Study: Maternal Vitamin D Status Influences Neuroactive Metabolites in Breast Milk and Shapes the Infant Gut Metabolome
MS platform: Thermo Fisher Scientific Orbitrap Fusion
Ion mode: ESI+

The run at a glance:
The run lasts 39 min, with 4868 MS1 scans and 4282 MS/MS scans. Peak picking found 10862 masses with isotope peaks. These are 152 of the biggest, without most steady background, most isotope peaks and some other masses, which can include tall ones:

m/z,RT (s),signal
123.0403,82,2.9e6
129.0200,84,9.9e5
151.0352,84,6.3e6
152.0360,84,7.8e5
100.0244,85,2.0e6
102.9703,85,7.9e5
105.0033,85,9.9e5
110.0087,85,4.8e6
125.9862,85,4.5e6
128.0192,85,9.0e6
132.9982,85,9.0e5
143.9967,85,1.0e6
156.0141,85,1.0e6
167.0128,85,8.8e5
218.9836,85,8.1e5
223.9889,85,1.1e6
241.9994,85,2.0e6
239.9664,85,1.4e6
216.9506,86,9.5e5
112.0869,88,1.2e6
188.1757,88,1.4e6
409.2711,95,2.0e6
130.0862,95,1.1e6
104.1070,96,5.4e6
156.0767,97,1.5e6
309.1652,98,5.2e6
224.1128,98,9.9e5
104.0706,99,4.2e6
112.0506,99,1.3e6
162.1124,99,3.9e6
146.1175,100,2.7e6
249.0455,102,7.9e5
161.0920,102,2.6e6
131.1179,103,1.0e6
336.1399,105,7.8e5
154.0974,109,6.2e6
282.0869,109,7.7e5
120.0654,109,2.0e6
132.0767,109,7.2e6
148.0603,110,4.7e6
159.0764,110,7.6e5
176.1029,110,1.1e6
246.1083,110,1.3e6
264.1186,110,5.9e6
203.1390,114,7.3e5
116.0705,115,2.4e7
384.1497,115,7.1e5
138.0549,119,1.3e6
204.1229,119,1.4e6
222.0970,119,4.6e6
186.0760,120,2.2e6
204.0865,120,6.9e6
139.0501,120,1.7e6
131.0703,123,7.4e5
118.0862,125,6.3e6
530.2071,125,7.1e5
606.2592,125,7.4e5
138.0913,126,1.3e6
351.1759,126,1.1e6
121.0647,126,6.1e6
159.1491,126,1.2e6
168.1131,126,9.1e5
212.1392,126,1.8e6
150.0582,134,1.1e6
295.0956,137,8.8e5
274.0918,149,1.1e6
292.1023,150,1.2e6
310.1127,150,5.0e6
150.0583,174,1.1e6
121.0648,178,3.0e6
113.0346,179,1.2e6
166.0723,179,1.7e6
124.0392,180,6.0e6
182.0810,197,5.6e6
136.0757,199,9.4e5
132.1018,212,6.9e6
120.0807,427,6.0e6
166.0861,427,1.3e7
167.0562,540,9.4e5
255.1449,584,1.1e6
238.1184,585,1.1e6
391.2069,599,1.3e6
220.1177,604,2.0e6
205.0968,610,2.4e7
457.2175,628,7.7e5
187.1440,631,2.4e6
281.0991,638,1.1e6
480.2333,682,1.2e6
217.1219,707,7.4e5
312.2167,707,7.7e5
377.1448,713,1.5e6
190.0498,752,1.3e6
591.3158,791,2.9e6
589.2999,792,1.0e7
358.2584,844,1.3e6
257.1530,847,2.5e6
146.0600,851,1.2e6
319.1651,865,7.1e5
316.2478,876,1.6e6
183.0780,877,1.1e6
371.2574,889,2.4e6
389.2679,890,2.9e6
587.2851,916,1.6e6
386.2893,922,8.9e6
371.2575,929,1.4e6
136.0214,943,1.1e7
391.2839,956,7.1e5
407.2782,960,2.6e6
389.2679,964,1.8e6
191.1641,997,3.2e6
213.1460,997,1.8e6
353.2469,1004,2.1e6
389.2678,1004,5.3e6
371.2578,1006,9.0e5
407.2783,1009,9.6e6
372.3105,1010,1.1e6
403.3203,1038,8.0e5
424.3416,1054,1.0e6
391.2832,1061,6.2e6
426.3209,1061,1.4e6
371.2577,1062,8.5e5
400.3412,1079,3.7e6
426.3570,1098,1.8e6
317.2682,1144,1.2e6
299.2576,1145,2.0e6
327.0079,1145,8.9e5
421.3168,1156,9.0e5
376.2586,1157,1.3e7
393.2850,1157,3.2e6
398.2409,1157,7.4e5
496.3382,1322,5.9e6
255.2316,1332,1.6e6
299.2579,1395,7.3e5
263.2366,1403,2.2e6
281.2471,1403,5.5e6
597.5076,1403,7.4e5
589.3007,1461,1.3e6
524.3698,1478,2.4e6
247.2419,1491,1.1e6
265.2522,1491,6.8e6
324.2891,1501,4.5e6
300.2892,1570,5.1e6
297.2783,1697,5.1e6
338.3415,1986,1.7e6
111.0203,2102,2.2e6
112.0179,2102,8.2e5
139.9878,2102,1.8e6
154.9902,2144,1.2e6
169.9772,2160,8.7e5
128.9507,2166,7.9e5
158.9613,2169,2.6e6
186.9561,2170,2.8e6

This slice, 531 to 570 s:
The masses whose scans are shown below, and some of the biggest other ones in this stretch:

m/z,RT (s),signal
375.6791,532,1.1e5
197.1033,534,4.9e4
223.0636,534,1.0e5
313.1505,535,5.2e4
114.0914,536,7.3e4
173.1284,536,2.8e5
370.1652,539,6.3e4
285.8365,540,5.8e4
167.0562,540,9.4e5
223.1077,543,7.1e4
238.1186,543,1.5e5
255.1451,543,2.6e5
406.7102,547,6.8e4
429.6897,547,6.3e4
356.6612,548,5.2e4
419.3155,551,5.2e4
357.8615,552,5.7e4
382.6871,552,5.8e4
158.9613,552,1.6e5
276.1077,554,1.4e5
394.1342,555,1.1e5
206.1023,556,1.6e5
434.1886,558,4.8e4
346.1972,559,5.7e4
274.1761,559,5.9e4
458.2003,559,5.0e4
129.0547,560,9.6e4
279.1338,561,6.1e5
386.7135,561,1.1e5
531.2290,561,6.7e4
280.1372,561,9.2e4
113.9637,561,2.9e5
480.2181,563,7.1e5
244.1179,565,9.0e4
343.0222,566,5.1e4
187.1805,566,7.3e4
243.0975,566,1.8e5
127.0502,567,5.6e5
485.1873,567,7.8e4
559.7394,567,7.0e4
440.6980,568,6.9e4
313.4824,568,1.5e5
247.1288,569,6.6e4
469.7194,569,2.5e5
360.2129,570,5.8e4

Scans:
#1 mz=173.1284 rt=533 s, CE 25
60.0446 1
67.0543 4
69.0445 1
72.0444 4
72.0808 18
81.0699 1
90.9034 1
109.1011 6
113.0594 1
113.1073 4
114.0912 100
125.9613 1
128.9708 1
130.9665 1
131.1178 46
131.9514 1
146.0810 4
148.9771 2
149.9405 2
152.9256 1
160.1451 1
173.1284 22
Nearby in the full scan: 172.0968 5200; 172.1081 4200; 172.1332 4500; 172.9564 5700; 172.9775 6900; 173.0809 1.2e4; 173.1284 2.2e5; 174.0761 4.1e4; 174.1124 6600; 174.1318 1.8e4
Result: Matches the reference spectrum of N-(4-acetamidobutyl)acetamide. Formula C8H16N2O2, ion [M+H]+, structure CC(=O)NCCCCNC(C)=O. Compound class: Carboxylic acids and derivatives.
Peak formulas, by exact mass: 72.0444 = C3H6NO+; 72.0808 = C4H10N+; 113.1073 = C6H13N2+ (loss of C2H4O2); 114.0912 = C6H12NO+ (loss of C2H5NO); 131.1178 = C6H15N2O+ (loss of C2H2O); 173.1284 = C8H17N2O2+ precursor

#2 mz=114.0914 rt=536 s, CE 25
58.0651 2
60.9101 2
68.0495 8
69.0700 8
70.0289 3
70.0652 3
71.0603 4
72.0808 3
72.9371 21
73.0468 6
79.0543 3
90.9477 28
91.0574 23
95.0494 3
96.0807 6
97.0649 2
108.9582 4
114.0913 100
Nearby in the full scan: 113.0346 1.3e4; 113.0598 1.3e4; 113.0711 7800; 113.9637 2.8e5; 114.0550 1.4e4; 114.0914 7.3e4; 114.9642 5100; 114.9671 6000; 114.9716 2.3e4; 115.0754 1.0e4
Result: The ion is C6H12NO+. May be an in-source fragment. The spectrum may be mixed.

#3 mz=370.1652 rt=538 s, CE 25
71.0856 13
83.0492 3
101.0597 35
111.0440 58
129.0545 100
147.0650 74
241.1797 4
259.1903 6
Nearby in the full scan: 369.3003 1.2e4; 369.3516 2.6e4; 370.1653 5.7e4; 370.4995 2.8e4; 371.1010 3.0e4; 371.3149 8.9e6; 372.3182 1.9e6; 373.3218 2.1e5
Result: Ion formula probably C21H24NO5+. Estimated probability 0.50.
Peak formulas, by exact mass: 71.0856 = C5H11+; 101.0597 = C5H9O2+; 111.0440 = C6H7O2+; 129.0545 = C6H9O3+; 147.0650 = C6H11O4+

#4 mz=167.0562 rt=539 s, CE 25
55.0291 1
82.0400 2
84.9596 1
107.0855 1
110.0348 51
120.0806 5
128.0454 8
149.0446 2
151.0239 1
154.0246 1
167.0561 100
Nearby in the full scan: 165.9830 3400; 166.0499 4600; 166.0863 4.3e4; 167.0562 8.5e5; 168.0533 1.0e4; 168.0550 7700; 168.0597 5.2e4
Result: [M+H]+ of C6H6N4O2; best candidate, uncertain: 1-Methylxanthine, Cn1c(=O)[nH]c2nc[nH]c2c1=O. Estimated probability 0.66.
Peak formulas, by exact mass: 110.0348 = C4H4N3O+ (loss of C2H3NO); 128.0454 = C4H6N3O2+ (loss of C2HN); 167.0561 = C6H7N4O2+ precursor
Structure candidates for C6H6N4O2 [M+H]+, most likely first: 1-Methylxanthine, Cn1c(=O)[nH]c2nc[nH]c2c1=O (0.66); none of these (0.34)

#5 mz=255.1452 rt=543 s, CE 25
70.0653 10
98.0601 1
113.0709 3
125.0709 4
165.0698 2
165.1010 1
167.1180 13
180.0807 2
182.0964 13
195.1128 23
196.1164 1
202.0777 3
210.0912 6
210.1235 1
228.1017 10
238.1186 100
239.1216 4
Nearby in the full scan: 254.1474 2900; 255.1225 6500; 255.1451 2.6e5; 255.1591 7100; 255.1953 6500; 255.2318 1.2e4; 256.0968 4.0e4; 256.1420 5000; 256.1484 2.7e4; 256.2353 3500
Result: Likely formula C11H18N4O3 ([M+H]+, ion C11H19N4O3+). Estimated probability 0.75.
Peak formulas, by exact mass: 70.0653 = C4H8N+; 167.1180 = C9H15N2O+ (loss of C2H4N2O2); 195.1128 = C10H15N2O2+ (loss of CH4N2O); 238.1186 = C11H16N3O3+ (loss of NH3)
Structure candidates for C11H18N4O3 [M+H]+, most likely first: NC(=O)NCCCC1NC(=O)C2CCCN2C1=O (in silico) (0.22); none of these (0.78)

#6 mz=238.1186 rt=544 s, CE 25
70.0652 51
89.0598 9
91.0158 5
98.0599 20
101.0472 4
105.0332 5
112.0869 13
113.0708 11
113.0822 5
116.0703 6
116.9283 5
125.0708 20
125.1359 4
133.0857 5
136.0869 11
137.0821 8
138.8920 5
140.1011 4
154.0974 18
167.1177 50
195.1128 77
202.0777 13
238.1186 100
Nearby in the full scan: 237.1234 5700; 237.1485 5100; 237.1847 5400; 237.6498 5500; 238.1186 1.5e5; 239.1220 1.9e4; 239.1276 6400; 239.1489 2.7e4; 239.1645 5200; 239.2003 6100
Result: Appears at about the same time as scan 5, and together they fit one molecule, C11H18N4O3, as [M+H]+ there and [M+H-NH3]+ here. That would make the ion C11H16N3O3+.
Peak formulas, by exact mass: 70.0652 = C4H8N+; 98.0599 = C5H8NO+; 105.0332 = C7H5O+; 112.0869 = C5H10N3+; 113.0708 = C5H9N2O+; 116.0703 = C5H10NO2+; 125.0708 = C6H9N2O+; 136.0869 = C7H10N3+; 154.0974 = C7H12N3O+ (loss of C4H4O2); 167.1177 = C9H15N2O+ (loss of C2HNO2); 195.1128 = C10H15N2O2+ (loss of HNCO); 238.1186 = C11H16N3O3+ precursor

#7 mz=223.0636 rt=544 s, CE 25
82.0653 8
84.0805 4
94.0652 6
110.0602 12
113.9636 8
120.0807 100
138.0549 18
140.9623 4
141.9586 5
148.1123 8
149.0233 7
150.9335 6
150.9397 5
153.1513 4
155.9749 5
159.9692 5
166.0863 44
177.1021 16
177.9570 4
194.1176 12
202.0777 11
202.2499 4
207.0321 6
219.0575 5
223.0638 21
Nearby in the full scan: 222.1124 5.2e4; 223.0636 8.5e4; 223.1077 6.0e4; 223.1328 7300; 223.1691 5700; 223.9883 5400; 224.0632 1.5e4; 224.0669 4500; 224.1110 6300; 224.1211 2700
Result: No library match. No formula scored well. By mass alone: 120.0807 C8H10N+, 110.0602 C6H8NO+, 94.0652 C6H8N+, 82.0653 C5H8N+. Commonly read as 120.0807 (phenylalanine immonium), though other structures fit.

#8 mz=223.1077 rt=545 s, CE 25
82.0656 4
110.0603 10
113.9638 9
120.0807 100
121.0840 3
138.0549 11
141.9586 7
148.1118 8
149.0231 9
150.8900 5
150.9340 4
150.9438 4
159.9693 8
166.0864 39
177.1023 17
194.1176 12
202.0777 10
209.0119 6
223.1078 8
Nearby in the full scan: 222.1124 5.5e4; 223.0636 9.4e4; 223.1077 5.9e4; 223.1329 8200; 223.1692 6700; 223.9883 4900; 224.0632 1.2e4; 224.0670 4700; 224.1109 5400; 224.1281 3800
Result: [M+H]+ of C11H14N2O3; probably Glycyl-phenylalanine, NCC(=O)NC(Cc1ccccc1)C(=O)O or a near isomer. Estimated probability 0.88. Class: Carboxylic acids and derivatives. The spectrum may be mixed.
Peak formulas, by exact mass: 82.0656 = C5H8N+; 110.0603 = C6H8NO+; 120.0807 = C8H10N+; 138.0549 = C7H8NO2+ (loss of C4H7NO); 148.1118 = C10H14N+ (loss of CHNO3); 149.0231 = C8H5O3+ (loss of C3H10N2); 166.0864 = C9H12NO2+ (loss of C2H3NO); 177.1023 = C10H13N2O+ (loss of CH2O2); 223.1078 = C11H15N2O3+ precursor

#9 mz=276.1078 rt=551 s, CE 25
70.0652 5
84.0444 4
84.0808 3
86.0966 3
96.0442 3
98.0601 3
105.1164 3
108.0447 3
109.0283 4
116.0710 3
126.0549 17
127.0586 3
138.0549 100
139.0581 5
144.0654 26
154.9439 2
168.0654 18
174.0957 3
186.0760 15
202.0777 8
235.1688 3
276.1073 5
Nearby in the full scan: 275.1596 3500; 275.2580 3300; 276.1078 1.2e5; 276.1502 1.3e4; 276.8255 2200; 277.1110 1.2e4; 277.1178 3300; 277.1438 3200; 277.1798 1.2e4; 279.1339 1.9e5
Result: The ion is C11H18NO7+. Estimated probability 1.00.
Peak formulas, by exact mass: 70.0652 = C4H8N+; 84.0444 = C4H6NO+; 109.0283 = C6H5O2+; 126.0549 = C6H8NO2+; 138.0549 = C7H8NO2+; 144.0654 = C6H10NO3+; 168.0654 = C8H10NO3+; 186.0760 = C8H12NO4+ (loss of C3H6O3); 276.1073 = C11H18NO7+ precursor

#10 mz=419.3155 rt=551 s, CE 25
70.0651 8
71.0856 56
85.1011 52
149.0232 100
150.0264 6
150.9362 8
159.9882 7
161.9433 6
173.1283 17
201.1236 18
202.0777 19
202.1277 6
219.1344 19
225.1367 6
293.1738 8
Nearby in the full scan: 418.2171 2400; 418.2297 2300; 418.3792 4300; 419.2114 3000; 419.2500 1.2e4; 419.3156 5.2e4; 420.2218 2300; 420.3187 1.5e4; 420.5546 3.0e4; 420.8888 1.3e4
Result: [M+H]+ of C26H42O4; probably Diisononyl phthalate, CC(C)CCCCCCOC(=O)c1ccccc1C(=O)OCCCCCCC(C)C or a near isomer. Estimated probability 0.80. Class: Benzene and substituted derivatives.
Peak formulas, by exact mass: 71.0856 = C5H11+; 85.1011 = C6H13+; 149.0232 = C8H5O3+; 293.1738 = C17H25O4+
Structure candidates for C26H42O4 [M+H]+, most likely first: Diisononyl phthalate, CC(C)CCCCCCOC(=O)c1ccccc1C(=O)OCCCCCCC(C)C (0.20); Bis(3,5,5-trimethylhexyl) phthalate, CC(CCOC(=O)c1ccccc1C(=O)OCCC(C)CC(C)(C)C)CC(C)(C)C (0.09); bis(2,4-dimethylheptyl) benzene-1,2-dicarboxylate, CCCC(C)CC(C)COC(=O)c1ccccc1C(=O)OCC(C)CC(C)CCC (0.05); Dinonyl phthalate, CCCCCCCCCOC(=O)c1ccccc1C(=O)OCCCCCCCCC (0.04); none of these (0.62)

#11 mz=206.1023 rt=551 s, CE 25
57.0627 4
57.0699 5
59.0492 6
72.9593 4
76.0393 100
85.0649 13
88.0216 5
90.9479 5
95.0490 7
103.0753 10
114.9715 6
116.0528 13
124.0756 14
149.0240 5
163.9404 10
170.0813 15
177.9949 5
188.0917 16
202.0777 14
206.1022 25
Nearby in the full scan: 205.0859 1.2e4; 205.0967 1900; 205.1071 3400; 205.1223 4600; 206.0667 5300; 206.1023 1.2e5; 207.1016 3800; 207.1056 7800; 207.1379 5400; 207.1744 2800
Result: [M+H]+ of C8H15NO5; best candidate, uncertain: 2-[(2,4-dihydroxy-3,3-dimethylbutanoyl)amino]acetic acid, CC(C)(CO)C(O)C(=O)NCC(=O)O. Estimated probability 0.63. Class: Carboxylic acids and derivatives.
Peak formulas, by exact mass: 57.0699 = C4H9+; 59.0492 = C3H7O+; 76.0393 = C2H6NO2+; 85.0649 = C5H9O+; 95.0490 = C6H7O+; 103.0753 = C5H11O2+; 124.0756 = C7H10NO+; 170.0813 = C8H12NO3+ (loss of 2 H2O); 188.0917 = C8H14NO4+ (loss of H2O); 206.1022 = C8H16NO5+ precursor
Structure candidates for C8H15NO5 [M+H]+, most likely first: 2-[(2,4-dihydroxy-3,3-dimethylbutanoyl)amino]acetic acid, CC(C)(CO)C(O)C(=O)NCC(=O)O (0.63); none of these (0.37)

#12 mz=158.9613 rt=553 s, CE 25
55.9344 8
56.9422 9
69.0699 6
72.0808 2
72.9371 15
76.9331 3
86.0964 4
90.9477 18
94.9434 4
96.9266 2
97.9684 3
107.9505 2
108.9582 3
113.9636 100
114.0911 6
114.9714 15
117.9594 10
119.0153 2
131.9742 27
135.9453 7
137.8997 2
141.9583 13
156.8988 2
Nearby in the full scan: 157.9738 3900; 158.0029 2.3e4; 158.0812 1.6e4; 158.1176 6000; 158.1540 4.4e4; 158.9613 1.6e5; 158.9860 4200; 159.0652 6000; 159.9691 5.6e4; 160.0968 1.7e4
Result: Likely salt cluster ion. Estimated probability 0.80.

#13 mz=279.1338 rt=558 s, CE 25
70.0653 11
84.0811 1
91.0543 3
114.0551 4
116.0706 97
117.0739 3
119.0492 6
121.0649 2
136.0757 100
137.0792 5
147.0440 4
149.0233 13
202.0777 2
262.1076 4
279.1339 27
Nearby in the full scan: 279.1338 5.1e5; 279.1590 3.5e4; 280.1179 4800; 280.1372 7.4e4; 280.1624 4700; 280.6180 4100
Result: Putatively tyrosyl-proline (C14H18N2O4, [M+H]+): NC(Cc1ccc(O)cc1)C(=O)N1CCCC1C(=O)O. Compound class: Organic acids and derivatives > Carboxylic acids and derivatives.
Peak formulas, by exact mass: 70.0653 = C4H8N+ pyrrolinium (proline/pyrrolidine immonium); 91.0543 = C7H7+ benzyl/tropylium; 114.0551 = C5H8NO2+; 116.0706 = C5H10NO2+; 119.0492 = C8H7O+; 136.0757 = C8H10NO+ tyrosine immonium; 147.0440 = C9H7O2+; 149.0233 = C8H5O3+; 262.1076 = C14H16NO4+ (loss of NH3); 279.1339 = C14H19N2O4+ precursor

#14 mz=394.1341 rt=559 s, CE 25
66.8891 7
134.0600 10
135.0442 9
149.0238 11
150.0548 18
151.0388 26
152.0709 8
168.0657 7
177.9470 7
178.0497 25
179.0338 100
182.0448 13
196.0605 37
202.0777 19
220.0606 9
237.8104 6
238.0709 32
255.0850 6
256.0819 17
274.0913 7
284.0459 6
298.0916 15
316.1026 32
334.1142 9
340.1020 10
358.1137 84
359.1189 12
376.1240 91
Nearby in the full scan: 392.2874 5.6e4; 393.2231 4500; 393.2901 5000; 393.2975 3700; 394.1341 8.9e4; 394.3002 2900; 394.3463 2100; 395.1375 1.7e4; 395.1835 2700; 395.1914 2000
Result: Likely formula C15H23NO11 ([M+H]+, ion C15H24NO11+). Estimated probability 0.97.
Peak formulas, by exact mass: 134.0600 = C8H8NO+; 135.0442 = C8H7O2+; 149.0238 = C8H5O3+; 150.0548 = C8H8NO2+; 151.0388 = C8H7O3+; 152.0709 = C8H10NO2+; 168.0657 = C8H10NO3+; 178.0497 = C9H8NO3+; 179.0338 = C9H7O4+; 182.0448 = C8H8NO4+; 196.0605 = C9H10NO4+; 256.0819 = C11H14NO6+; 274.0913 = C11H16NO7+; 298.0916 = C13H16NO7+; 316.1026 = C13H18NO8+ (loss of C2H6O3); 334.1142 = C13H20NO9+ (loss of C2H4O2); 340.1020 = C15H18NO8+ (loss of 3 H2O); 358.1137 = C15H20NO9+ (loss of 2 H2O); 376.1240 = C15H22NO10+ (loss of H2O)
Structure candidates for C15H23NO11 [M+H]+, most likely first: CC(=O)NC1C(O)CC(O)(C(=O)O)OC1C(OC(C)=O)C(O)COC(C)=O (0.19); CC(=O)NC1C(O)CC(O)(C(=O)O)OC1C(O)C(COC(C)=O)OC(C)=O (0.07); CC(=O)NC(C(O)CC(=O)C(=O)O)C(O)C(OC(C)=O)C(O)COC(C)=O (0.04); none of these (0.70)

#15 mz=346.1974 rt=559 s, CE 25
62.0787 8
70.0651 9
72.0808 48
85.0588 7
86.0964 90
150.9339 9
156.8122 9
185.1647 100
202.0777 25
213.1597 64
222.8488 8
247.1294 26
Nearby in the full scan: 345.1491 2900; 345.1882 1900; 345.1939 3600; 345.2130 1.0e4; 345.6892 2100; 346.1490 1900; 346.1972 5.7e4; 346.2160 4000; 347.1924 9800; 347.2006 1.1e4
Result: [M+H]+ of C15H27N3O6; a weak lead is Leu-Asp-Val, CC(C)CC(N)C(=O)NC(CC(=O)O)C(=O)NC(C(=O)O)C(C)C or something close to it. Estimated probability 0.51.
Peak formulas, by exact mass: 70.0651 = C4H8N+; 72.0808 = C4H10N+; 86.0964 = C5H12N+; 185.1647 = C10H21N2O+; 213.1597 = C11H21N2O2+; 247.1294 = C10H19N2O5+ (loss of C5H9NO)

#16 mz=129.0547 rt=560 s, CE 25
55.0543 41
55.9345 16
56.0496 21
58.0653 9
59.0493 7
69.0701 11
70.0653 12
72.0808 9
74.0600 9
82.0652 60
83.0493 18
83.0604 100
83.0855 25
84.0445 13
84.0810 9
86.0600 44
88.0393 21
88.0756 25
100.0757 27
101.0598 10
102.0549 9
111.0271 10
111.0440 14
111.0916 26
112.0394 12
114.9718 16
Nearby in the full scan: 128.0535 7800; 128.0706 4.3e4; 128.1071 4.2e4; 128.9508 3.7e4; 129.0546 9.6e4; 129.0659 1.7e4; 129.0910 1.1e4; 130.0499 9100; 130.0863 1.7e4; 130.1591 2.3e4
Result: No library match. No formula scored well. Mass differences fit H2O to 111.0440, CO to 101.0598, CH2O2 to 83.0493, C2H2O3 to 55.0543. By mass alone: 111.0440 C6H7O2+, 101.0598 C5H9O2+, 88.0393 C3H6NO2+, 84.0445 C4H6NO+, 83.0604 C4H7N2+, 83.0493 C5H7O+, 69.0701 C5H9+, 59.0493 C3H7O+, 56.0496 C3H6N+, 55.0543 C4H7+.

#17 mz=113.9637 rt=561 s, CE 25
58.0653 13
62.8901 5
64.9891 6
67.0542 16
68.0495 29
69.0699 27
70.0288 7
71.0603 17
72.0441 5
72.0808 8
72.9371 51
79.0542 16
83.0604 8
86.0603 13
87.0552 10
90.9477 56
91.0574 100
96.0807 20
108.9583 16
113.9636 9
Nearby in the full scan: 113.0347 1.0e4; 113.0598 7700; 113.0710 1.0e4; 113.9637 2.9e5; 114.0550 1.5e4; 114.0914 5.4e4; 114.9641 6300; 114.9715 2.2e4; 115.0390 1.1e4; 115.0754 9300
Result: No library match. No formula scored well.

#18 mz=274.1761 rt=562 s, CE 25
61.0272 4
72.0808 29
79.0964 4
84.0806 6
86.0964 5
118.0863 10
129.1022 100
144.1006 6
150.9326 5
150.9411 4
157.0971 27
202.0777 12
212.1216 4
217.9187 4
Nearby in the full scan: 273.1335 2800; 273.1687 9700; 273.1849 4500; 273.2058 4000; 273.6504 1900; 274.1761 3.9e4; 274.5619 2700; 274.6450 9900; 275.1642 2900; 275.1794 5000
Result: Likely formula C12H23N3O4 ([M+H]+, ion C12H24N3O4+). Estimated probability 0.97.
Peak formulas, by exact mass: 72.0808 = C4H10N+; 84.0806 = C5H10N+; 86.0964 = C5H12N+; 118.0863 = C5H12NO2+; 129.1022 = C6H13N2O+; 157.0971 = C7H13N2O2+
Structure candidates for C12H23N3O4 [M+H]+, most likely first: Gly-Val-Val, CC(C)C(NC(=O)C(NC(=O)CN)C(C)C)C(=O)O (0.45); Val-Gly-Val, CC(C)C(N)C(=O)NCC(=O)NC(C(=O)O)C(C)C (0.05); none of these (0.50)

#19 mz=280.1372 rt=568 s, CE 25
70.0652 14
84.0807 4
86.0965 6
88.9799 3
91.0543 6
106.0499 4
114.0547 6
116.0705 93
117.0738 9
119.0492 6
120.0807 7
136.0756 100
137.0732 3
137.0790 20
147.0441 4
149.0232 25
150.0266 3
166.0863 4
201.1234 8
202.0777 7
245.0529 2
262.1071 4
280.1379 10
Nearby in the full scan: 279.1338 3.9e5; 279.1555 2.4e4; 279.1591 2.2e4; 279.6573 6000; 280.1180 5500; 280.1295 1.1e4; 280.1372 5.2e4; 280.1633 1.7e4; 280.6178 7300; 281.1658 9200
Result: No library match. No formula scored well. By mass alone: 136.0756 C8H10NO+, 120.0807 C8H10N+, 116.0705 C5H10NO2+, 114.0547 C5H8NO2+, 91.0543 C7H7+, 86.0965 C5H12N+, 70.0652 C4H8N+. Commonly read as 136.0756 (tyrosine immonium), though other structures fit. The spectrum may be mixed.

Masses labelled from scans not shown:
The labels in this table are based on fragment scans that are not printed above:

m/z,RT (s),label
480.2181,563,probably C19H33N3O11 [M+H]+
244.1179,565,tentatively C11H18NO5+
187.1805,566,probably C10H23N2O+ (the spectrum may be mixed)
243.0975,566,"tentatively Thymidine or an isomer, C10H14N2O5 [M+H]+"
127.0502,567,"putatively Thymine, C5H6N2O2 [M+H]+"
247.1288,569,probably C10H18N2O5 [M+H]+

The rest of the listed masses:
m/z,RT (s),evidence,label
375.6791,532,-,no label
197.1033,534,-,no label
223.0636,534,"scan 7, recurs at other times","no label (perhaps background, or a peak's tail)"
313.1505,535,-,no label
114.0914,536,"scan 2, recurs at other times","probably C6H12NO+ (the spectrum may be mixed) (perhaps background, or a peak's tail)"
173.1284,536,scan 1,"putatively N-(4-acetamidobutyl)acetamide, C8H16N2O2 [M+H]+"
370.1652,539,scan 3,tentatively C21H24NO5+
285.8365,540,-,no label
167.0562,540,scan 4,"tentatively 1-Methylxanthine, C6H6N4O2 [M+H]+"
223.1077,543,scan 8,"likely Glycyl-phenylalanine or an isomer, C11H14N2O3 [M+H]+ (the spectrum may be mixed)"
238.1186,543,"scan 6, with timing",probably [M+H-NH3]+ of the molecule that gives 255.1451 (C11H18N4O3)
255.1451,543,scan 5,probably C11H18N4O3 [M+H]+
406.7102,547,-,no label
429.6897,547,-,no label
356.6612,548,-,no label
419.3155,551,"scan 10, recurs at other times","likely Diisononyl phthalate or an isomer, C26H42O4 [M+H]+, usually a lab contaminant (perhaps background, or a peak's tail)"
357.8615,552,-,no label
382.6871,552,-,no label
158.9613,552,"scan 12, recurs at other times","probably a salt cluster ion (perhaps background, or a peak's tail)"
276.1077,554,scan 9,C11H18NO7+
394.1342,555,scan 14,probably C15H23NO11 [M+H]+
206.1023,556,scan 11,"tentatively 2-[(2,4-dihydroxy-3,3-dimethylbutanoyl)amino]acetic acid, C8H15NO5 [M+H]+"
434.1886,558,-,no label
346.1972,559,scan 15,"tentatively Leu-Asp-Val or an isomer, C15H27N3O6 [M+H]+"
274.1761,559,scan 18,probably C12H23N3O4 [M+H]+
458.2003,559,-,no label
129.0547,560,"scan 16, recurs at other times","no label (perhaps background, or a peak's tail)"
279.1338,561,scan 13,"putatively tyrosyl-proline, C14H18N2O4 [M+H]+"
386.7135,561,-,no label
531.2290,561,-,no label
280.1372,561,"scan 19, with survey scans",probably an isotope peak of 279.1338
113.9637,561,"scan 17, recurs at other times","no label (perhaps background, or a peak's tail)"
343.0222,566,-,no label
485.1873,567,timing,probably [2M+H]+ of the molecule that gives 243.0975 (tentatively Thymidine or an isomer)
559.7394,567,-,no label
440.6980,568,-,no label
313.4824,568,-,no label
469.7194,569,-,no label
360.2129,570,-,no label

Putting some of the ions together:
- At 543 s, 2 masses probably come from one molecule, C11H18N4O3: 255.1451 [M+H]+ and 238.1186 [M+H-NH3]+.
- At 566 s, 2 masses probably come from one molecule, tentatively Thymidine or an isomer (C10H14N2O5): 243.0975 [M+H]+ and 485.1873 [2M+H]+.